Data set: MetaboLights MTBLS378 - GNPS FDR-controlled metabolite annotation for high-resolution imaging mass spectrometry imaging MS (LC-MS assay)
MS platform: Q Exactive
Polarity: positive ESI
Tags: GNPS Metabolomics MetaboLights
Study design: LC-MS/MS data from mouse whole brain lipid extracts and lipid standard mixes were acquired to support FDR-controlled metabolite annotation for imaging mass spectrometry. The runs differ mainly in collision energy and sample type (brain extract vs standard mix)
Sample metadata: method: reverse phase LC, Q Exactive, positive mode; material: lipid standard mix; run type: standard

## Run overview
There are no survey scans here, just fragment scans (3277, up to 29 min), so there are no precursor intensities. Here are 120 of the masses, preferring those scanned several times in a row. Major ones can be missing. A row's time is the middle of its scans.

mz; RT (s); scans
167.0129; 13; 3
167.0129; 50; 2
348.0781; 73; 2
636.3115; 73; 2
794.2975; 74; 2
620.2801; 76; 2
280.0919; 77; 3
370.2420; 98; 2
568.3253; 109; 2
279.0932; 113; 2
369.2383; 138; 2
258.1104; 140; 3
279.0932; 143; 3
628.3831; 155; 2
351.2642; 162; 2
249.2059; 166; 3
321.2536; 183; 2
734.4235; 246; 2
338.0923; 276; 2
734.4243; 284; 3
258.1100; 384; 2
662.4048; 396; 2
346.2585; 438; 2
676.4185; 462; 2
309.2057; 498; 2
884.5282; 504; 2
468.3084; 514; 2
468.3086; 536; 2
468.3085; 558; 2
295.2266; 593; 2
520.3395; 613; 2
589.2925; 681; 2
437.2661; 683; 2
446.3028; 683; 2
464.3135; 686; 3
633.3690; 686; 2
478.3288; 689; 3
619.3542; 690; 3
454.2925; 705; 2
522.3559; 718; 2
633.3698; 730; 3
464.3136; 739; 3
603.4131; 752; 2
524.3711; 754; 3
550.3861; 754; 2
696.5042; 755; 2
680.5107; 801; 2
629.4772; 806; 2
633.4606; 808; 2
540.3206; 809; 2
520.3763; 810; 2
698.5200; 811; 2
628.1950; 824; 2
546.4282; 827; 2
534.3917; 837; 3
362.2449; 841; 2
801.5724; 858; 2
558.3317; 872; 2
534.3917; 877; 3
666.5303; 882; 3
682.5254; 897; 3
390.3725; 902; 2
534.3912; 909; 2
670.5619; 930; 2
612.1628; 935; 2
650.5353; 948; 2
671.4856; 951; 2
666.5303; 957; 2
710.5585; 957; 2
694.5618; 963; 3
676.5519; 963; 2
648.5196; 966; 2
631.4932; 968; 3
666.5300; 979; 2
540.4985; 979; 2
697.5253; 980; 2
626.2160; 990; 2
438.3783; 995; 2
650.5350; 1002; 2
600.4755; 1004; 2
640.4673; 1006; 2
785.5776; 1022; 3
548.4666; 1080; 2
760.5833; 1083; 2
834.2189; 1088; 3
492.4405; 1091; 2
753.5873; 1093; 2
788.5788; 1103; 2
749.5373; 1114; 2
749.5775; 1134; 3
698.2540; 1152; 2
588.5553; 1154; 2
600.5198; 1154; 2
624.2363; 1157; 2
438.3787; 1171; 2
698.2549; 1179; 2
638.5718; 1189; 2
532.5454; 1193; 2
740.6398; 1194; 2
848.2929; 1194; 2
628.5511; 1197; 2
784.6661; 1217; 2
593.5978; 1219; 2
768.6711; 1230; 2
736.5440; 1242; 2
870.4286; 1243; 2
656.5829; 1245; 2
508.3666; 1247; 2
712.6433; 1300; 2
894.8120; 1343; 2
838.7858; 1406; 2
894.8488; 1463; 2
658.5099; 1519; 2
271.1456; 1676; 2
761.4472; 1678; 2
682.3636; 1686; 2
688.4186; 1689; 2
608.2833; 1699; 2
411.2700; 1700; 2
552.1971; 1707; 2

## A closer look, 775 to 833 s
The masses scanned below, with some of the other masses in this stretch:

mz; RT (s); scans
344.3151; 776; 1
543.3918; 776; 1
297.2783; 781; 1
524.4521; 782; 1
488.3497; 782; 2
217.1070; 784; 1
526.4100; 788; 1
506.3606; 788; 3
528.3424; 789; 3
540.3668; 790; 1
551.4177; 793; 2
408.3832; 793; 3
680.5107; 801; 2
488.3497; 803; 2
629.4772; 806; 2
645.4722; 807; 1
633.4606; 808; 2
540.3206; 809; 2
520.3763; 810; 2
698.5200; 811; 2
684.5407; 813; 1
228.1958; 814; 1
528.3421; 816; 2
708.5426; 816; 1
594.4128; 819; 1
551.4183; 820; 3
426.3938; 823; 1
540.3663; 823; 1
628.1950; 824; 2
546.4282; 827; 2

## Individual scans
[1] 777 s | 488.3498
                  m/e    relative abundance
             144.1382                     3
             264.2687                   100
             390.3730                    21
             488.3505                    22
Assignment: Probably CerP 26:1;O2, C26H52NO6P, as [M+H-H2O]+. Confidence 0.87.
Peak assignments:
- m/z 264.2687 C18H34N+
- m/z 390.3730 C26H48NO+ loss of H3PO4
- m/z 488.3505 precursor

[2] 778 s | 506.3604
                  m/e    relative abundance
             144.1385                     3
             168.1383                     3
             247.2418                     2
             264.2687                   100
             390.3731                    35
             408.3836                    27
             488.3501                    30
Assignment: Probably CerP 26:1;O2, C26H52NO6P, as [M+H]+. Confidence 0.80.
Peak assignments:
- m/z 264.2687 C18H34N+
- m/z 408.3836 C26H50NO2+ loss of H3PO4
- m/z 488.3501 C26H51NO5P+ loss of H2O

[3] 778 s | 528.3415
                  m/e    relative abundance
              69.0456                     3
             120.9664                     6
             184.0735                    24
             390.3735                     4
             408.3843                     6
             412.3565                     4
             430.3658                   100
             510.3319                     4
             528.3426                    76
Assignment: [M+Na]+ of CerP 26:1;O2, C26H52NO6P. Confidence 0.97.
Peak assignments:
- m/z 430.3658 C26H49NNaO2+ loss of H3PO4
- m/z 528.3426 precursor

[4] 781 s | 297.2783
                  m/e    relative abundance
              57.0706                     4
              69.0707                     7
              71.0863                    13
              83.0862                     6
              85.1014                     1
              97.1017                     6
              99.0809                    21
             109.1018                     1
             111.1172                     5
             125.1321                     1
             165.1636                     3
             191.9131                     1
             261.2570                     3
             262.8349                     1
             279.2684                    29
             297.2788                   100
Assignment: The ion is C19H37O2+. Confidence 0.99.
Possible structures for C19H36O2 [M+H]+ (probability):
- nonadecane-6,8-dione, CCCCCCCCCCCC(=O)CC(=O)CCCCC 0.18
- other 0.82
Peak assignments:
- m/z 57.0706 C4H9+
- m/z 69.0707 C5H9+
- m/z 71.0863 C5H11+
- m/z 83.0862 C6H11+
- m/z 85.1014 C6H13+
- m/z 97.1017 C7H13+
- m/z 99.0809 C6H11O+ loss of C13H26O
- m/z 111.1172 C8H15+ loss of C11H22O2
- m/z 165.1636 C12H21+ loss of C7H16O2
- m/z 279.2684 C19H35O+ loss of H2O
- m/z 297.2788 precursor

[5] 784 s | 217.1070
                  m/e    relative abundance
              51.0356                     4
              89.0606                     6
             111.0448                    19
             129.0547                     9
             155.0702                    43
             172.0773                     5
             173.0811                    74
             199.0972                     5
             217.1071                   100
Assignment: Tentatively Lactone G (AA-DEG), O=C1CCCCC(=O)OCCOCCO1 (C10H16O5, [M+H]+). A better scan would help confirm this. Confidence 0.58.
Possible structures for C10H16O5 [M+H]+ (probability):
- Lactone G (AA-DEG), O=C1CCCCC(=O)OCCOCCO1 0.58
- other 0.42
Peak assignments:
- m/z 89.0606 C4H9O2+ loss of C6H8O3
- m/z 111.0448 C6H7O2+ loss of C4H10O3
- m/z 129.0547 C6H9O3+ loss of C4H8O2
- m/z 155.0702 C8H11O3+ loss of C2H6O2
- m/z 173.0811 C8H13O4+ loss of C2H4O
- m/z 199.0972 C10H15O4+ loss of H2O
- m/z 217.1071 precursor

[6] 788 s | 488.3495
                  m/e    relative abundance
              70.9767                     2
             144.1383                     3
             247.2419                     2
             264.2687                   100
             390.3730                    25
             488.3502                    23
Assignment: Probably CerP 26:1;O2, C26H52NO6P, as [M+H-H2O]+. Confidence 0.87.
Peak assignments:
- m/z 264.2687 C18H34N+
- m/z 390.3730 C26H48NO+ loss of H3PO4
- m/z 488.3502 precursor

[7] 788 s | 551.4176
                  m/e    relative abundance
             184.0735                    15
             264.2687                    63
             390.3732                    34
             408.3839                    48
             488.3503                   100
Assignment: Tentative composition C28H60N2O6P+. Confidence 0.67.
Possible structures for C28H56NO6P [M+NH4]+ (probability):
- CCCCCCCCCCCCCC=CC(O)C(COP(=O)(O)OCC)NC(=O)CCCCCCC (in silico) 0.09
- other 0.91
Peak assignments:
- m/z 264.2687 C18H34N+
- m/z 390.3732 C26H48NO+
- m/z 408.3839 C26H50NO2+
- m/z 488.3503 C26H51NO5P+

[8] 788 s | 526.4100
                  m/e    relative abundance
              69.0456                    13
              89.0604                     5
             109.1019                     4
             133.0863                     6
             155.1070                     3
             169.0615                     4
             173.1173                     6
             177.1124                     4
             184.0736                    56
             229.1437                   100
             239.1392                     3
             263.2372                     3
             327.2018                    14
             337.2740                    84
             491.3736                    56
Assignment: Precursor loses H2O + NH3 to 491.3736. Ranked ion formulas (unconfirmed): C30H56NO6+ 0.90. Assuming C30H56NO6+: peaks explained: 491.3736 C30H51O5+, 337.2740 C21H37O3+, 229.1437 C12H21O4+, 173.1173 C9H17O3+. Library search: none.

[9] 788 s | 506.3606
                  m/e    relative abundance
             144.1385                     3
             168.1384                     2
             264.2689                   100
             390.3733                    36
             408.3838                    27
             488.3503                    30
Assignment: Probably CerP 26:1;O2, C26H52NO6P, as [M+H]+. Confidence 0.80.
Peak assignments:
- m/z 264.2689 C18H34N+
- m/z 408.3838 C26H50NO2+ loss of H3PO4
- m/z 488.3503 C26H51NO5P+ loss of H2O

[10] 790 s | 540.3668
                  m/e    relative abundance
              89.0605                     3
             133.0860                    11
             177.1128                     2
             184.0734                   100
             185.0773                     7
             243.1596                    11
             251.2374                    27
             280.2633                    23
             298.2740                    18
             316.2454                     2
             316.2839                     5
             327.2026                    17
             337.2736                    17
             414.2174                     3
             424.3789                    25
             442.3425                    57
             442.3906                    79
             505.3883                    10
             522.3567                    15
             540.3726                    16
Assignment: C26H55NO8P+; most likely C26H54NO8P as [M+H]+. No structure assigned. Confidence 0.79.
Peak assignments:
- m/z 133.0860 C6H13O3+
- m/z 243.1596 C13H23O4+
- m/z 251.2374 C17H31O+
- m/z 280.2633 C18H34NO+
- m/z 298.2740 C18H36NO2+
- m/z 442.3906 C26H52NO4+ loss of H3PO4
- m/z 522.3567 C26H53NO7P+ loss of H2O
- m/z 540.3726 precursor

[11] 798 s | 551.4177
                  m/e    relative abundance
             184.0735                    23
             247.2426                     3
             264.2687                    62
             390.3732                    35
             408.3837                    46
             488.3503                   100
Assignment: Tentative composition C28H60N2O6P+. Confidence 0.67.
Possible structures for C28H56NO6P [M+NH4]+ (probability):
- CCCCCCCCCCCCCC=CC(O)C(COP(=O)(O)OCC)NC(=O)CCCCCCC (in silico) 0.09
- other 0.91
Peak assignments:
- m/z 264.2687 C18H34N+
- m/z 390.3732 C26H48NO+
- m/z 408.3837 C26H50NO2+
- m/z 488.3503 C26H51NO5P+

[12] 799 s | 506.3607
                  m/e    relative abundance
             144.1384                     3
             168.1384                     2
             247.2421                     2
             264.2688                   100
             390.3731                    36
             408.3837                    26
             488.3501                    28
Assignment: Probably CerP 26:1;O2, C26H52NO6P, as [M+H]+. Confidence 0.80.
Peak assignments:
- m/z 264.2688 C18H34N+
- m/z 408.3837 C26H50NO2+ loss of H3PO4
- m/z 488.3501 C26H51NO5P+ loss of H2O

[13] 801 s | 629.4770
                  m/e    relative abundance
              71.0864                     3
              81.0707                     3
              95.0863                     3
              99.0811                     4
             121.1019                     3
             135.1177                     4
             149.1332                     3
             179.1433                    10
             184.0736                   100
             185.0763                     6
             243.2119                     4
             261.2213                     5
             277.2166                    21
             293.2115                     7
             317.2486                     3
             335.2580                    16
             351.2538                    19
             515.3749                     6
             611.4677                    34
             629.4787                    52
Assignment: Level 4: C39H65O6+.
Peak assignments:
- m/z 179.1433 C12H19O+
- m/z 261.2213 C18H29O+
- m/z 277.2166 C18H29O2+
- m/z 293.2115 C18H29O3+
- m/z 335.2580 C21H35O3+
- m/z 351.2538 C21H35O4+
- m/z 515.3749 C32H51O5+ loss of C7H14O
- m/z 611.4677 C39H63O5+ loss of H2O
- m/z 629.4787 precursor

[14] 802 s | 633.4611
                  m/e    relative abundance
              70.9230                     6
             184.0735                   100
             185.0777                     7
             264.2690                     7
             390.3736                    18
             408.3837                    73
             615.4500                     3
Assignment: Ranked ion formulas (unconfirmed): C33H66N2O7P+ 0.18. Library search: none.

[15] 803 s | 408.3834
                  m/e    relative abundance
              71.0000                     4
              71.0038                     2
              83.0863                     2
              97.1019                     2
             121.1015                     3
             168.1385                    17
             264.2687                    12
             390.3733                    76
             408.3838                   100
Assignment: The ion is C26H50NO2+. Confidence 0.99.
Peak assignments:
- m/z 168.1385 C10H18NO+
- m/z 264.2687 C18H34N+ loss of C8H16O2
- m/z 390.3733 C26H48NO+ loss of H2O
- m/z 408.3838 precursor

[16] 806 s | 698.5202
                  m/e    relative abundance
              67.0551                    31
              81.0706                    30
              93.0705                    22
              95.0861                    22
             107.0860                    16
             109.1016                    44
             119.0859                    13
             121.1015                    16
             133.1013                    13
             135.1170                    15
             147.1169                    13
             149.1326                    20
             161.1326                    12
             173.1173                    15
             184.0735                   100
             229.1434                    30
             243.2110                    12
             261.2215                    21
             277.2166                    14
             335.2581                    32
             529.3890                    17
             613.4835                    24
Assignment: Low-mass fragments fit 173.1173 C9H17O3+, 161.1326 C12H17+, 149.1326 C11H17+, 147.1169 C11H15+, 135.1170 C10H15+, 133.1013 C10H13+, 121.1015 C9H13+, 119.0859 C9H11+, 109.1016 C8H13+, 107.0860 C8H11+, 95.0861 C7H11+, 93.0705 C7H9+, 81.0706 C6H9+. No confident formula. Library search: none.

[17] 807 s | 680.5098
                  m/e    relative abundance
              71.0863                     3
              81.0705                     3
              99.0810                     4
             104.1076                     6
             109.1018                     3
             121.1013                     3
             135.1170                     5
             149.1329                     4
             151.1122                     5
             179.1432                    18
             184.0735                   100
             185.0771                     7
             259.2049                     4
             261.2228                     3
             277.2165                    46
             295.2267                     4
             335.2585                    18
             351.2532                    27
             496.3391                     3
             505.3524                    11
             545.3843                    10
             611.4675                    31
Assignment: Low-mass fragments fit 151.1122 C10H15O+, 135.1170 C10H15+, 104.1076 C5H14NO+. No confident formula. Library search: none.

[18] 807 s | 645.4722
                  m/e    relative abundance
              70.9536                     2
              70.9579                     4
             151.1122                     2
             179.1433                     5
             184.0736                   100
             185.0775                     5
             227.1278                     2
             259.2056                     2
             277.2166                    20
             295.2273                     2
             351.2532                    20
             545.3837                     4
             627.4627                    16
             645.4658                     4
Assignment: Best formula C39H64O7 as [M+H]+; not identified further.
Peak assignments:
- m/z 179.1433 C12H19O+
- m/z 277.2166 C18H29O2+
- m/z 351.2532 C21H35O4+
- m/z 545.3837 C33H53O6+ loss of C6H12O
- m/z 627.4627 C39H63O6+ loss of H2O

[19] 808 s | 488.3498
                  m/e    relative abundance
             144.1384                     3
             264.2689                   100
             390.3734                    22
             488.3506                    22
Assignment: Probably CerP 26:1;O2, C26H52NO6P, as [M+H-H2O]+. Confidence 0.87.
Peak assignments:
- m/z 264.2689 C18H34N+
- m/z 390.3734 C26H48NO+ loss of H3PO4
- m/z 488.3506 precursor

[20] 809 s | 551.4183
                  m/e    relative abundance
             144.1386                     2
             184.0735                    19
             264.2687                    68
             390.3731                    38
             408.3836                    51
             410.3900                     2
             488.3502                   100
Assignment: Tentative composition C28H60N2O6P+. Confidence 0.67.
Possible structures for C28H56NO6P [M+NH4]+ (probability):
- CCCCCCCCCCCCCC=CC(O)C(COP(=O)(O)OCC)NC(=O)CCCCCCC (in silico) 0.09
- other 0.91
Peak assignments:
- m/z 264.2687 C18H34N+
- m/z 390.3731 C26H48NO+
- m/z 408.3836 C26H50NO2+
- m/z 488.3502 C26H51NO5P+

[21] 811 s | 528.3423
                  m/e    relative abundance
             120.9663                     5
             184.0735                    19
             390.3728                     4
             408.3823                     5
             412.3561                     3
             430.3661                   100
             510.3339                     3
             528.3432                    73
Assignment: [M+Na]+ of CerP 26:1;O2, C26H52NO6P. Confidence 0.97.
Peak assignments:
- m/z 408.3823 C24H51NNaO2+ loss of C2HO4P
- m/z 430.3661 C26H49NNaO2+ loss of H3PO4
- m/z 528.3432 precursor

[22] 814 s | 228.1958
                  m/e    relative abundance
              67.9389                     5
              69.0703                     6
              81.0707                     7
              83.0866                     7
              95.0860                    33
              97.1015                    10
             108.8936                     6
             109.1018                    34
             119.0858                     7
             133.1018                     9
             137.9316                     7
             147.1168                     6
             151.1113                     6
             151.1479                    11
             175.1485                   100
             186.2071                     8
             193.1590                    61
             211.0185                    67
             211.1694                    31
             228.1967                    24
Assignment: The ion is C13H26NO2+. Confidence 1.00.
Peak assignments:
- m/z 69.0703 C5H9+ loss of C8H17NO2
- m/z 81.0707 C6H9+ loss of C7H17NO2
- m/z 83.0866 C6H11+ loss of C7H15NO2
- m/z 95.0860 C7H11+ loss of C6H15NO2
- m/z 97.1015 C7H13+ loss of C6H13NO2
- m/z 109.1018 C8H13+ loss of C5H13NO2
- m/z 119.0858 C9H11+
- m/z 133.1018 C10H13+
- m/z 147.1168 C11H15+
- m/z 151.1113 C10H15O+
- m/z 151.1479 C11H19+ loss of C2H7NO2
- m/z 175.1485 C13H19+ loss of 2 H2O + NH3
- m/z 193.1590 C13H21O+ loss of H2O + NH3
- m/z 211.1694 C13H23O2+ loss of NH3
- m/z 228.1967 precursor

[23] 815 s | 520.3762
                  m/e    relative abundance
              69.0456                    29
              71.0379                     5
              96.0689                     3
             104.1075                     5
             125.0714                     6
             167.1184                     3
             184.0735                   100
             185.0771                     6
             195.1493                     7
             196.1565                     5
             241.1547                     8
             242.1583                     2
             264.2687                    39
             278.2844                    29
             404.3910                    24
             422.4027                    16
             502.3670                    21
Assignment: Tentatively the lipid CerP 27:1;O2 (C27H54NO6P, [M+H]+). Confidence 0.94.
Peak assignments:
- m/z 104.1075 C5H14NO+
- m/z 264.2687 C18H34N+
- m/z 278.2844 C19H36N+
- m/z 502.3670 C27H53NO5P+ loss of H2O

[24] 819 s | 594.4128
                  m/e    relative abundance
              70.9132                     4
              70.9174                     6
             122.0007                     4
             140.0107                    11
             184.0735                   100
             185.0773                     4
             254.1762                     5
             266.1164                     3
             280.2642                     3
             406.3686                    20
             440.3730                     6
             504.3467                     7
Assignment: Probably PC 22:0, C30H60NO8P, as [M+H]+. Confidence 0.83.
Peak assignments:
- m/z 122.0007 C2H5NO3P+
- m/z 140.0107 C2H7NO4P+
- m/z 254.1762 C14H24NO3+
- m/z 406.3686 C26H48NO2+
- m/z 440.3730 C26H50NO4+ loss of C4H11O4P
- m/z 504.3467 C26H51NO6P+ loss of C4H10O2

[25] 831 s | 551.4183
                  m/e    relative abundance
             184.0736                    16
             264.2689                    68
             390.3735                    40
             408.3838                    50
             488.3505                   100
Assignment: Tentative composition C28H60N2O6P+. Confidence 0.67.
Possible structures for C28H56NO6P [M+NH4]+ (probability):
- CCCCCCCCCCCCCC=CC(O)C(COP(=O)(O)OCC)NC(=O)CCCCCCC (in silico) 0.09
- other 0.91
Peak assignments:
- m/z 264.2689 C18H34N+
- m/z 390.3735 C26H48NO+
- m/z 408.3838 C26H50NO2+
- m/z 488.3505 C26H51NO5P+

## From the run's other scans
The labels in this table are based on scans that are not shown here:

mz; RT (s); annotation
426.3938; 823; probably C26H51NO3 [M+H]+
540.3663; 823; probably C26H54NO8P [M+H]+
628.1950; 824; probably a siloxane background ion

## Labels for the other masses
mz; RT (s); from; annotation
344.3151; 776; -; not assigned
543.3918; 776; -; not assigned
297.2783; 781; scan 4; C19H37O2+
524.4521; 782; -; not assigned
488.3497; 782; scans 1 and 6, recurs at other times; likely CerP 26:1;O2, C26H52NO6P [M+H-H2O]+, often an added standard (perhaps background, or a peak's tail)
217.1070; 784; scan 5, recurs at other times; tentatively Lactone G (AA-DEG), C10H16O5 [M+H]+, usually a lab contaminant (perhaps background, or a peak's tail)
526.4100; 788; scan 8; not assigned
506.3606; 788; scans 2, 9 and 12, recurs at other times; likely CerP 26:1;O2, C26H52NO6P [M+H]+, often an added standard (perhaps background, or a peak's tail)
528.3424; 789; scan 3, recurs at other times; CerP 26:1;O2, C26H52NO6P [M+Na]+ (perhaps background, or a peak's tail)
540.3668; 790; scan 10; probably C26H54NO8P [M+H]+
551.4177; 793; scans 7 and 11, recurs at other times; tentatively C28H60N2O6P+ (perhaps background, or a peak's tail)
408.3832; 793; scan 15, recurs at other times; C26H50NO2+ (perhaps background, or a peak's tail)
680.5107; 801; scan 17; not assigned
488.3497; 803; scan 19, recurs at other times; likely CerP 26:1;O2, C26H52NO6P [M+H-H2O]+, often an added standard (perhaps background, or a peak's tail)
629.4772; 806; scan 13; C39H65O6+
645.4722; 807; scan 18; probably C39H64O7 [M+H]+
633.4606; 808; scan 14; not assigned
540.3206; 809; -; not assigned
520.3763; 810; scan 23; tentatively CerP 27:1;O2, C27H54NO6P [M+H]+
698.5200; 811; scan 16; not assigned
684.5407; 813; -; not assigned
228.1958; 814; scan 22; C13H26NO2+
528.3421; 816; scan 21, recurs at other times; CerP 26:1;O2, C26H52NO6P [M+Na]+ (perhaps background, or a peak's tail)
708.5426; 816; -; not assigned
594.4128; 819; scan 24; likely PC 22:0, C30H60NO8P [M+H]+
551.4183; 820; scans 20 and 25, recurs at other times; tentatively C28H60N2O6P+ (perhaps background, or a peak's tail)
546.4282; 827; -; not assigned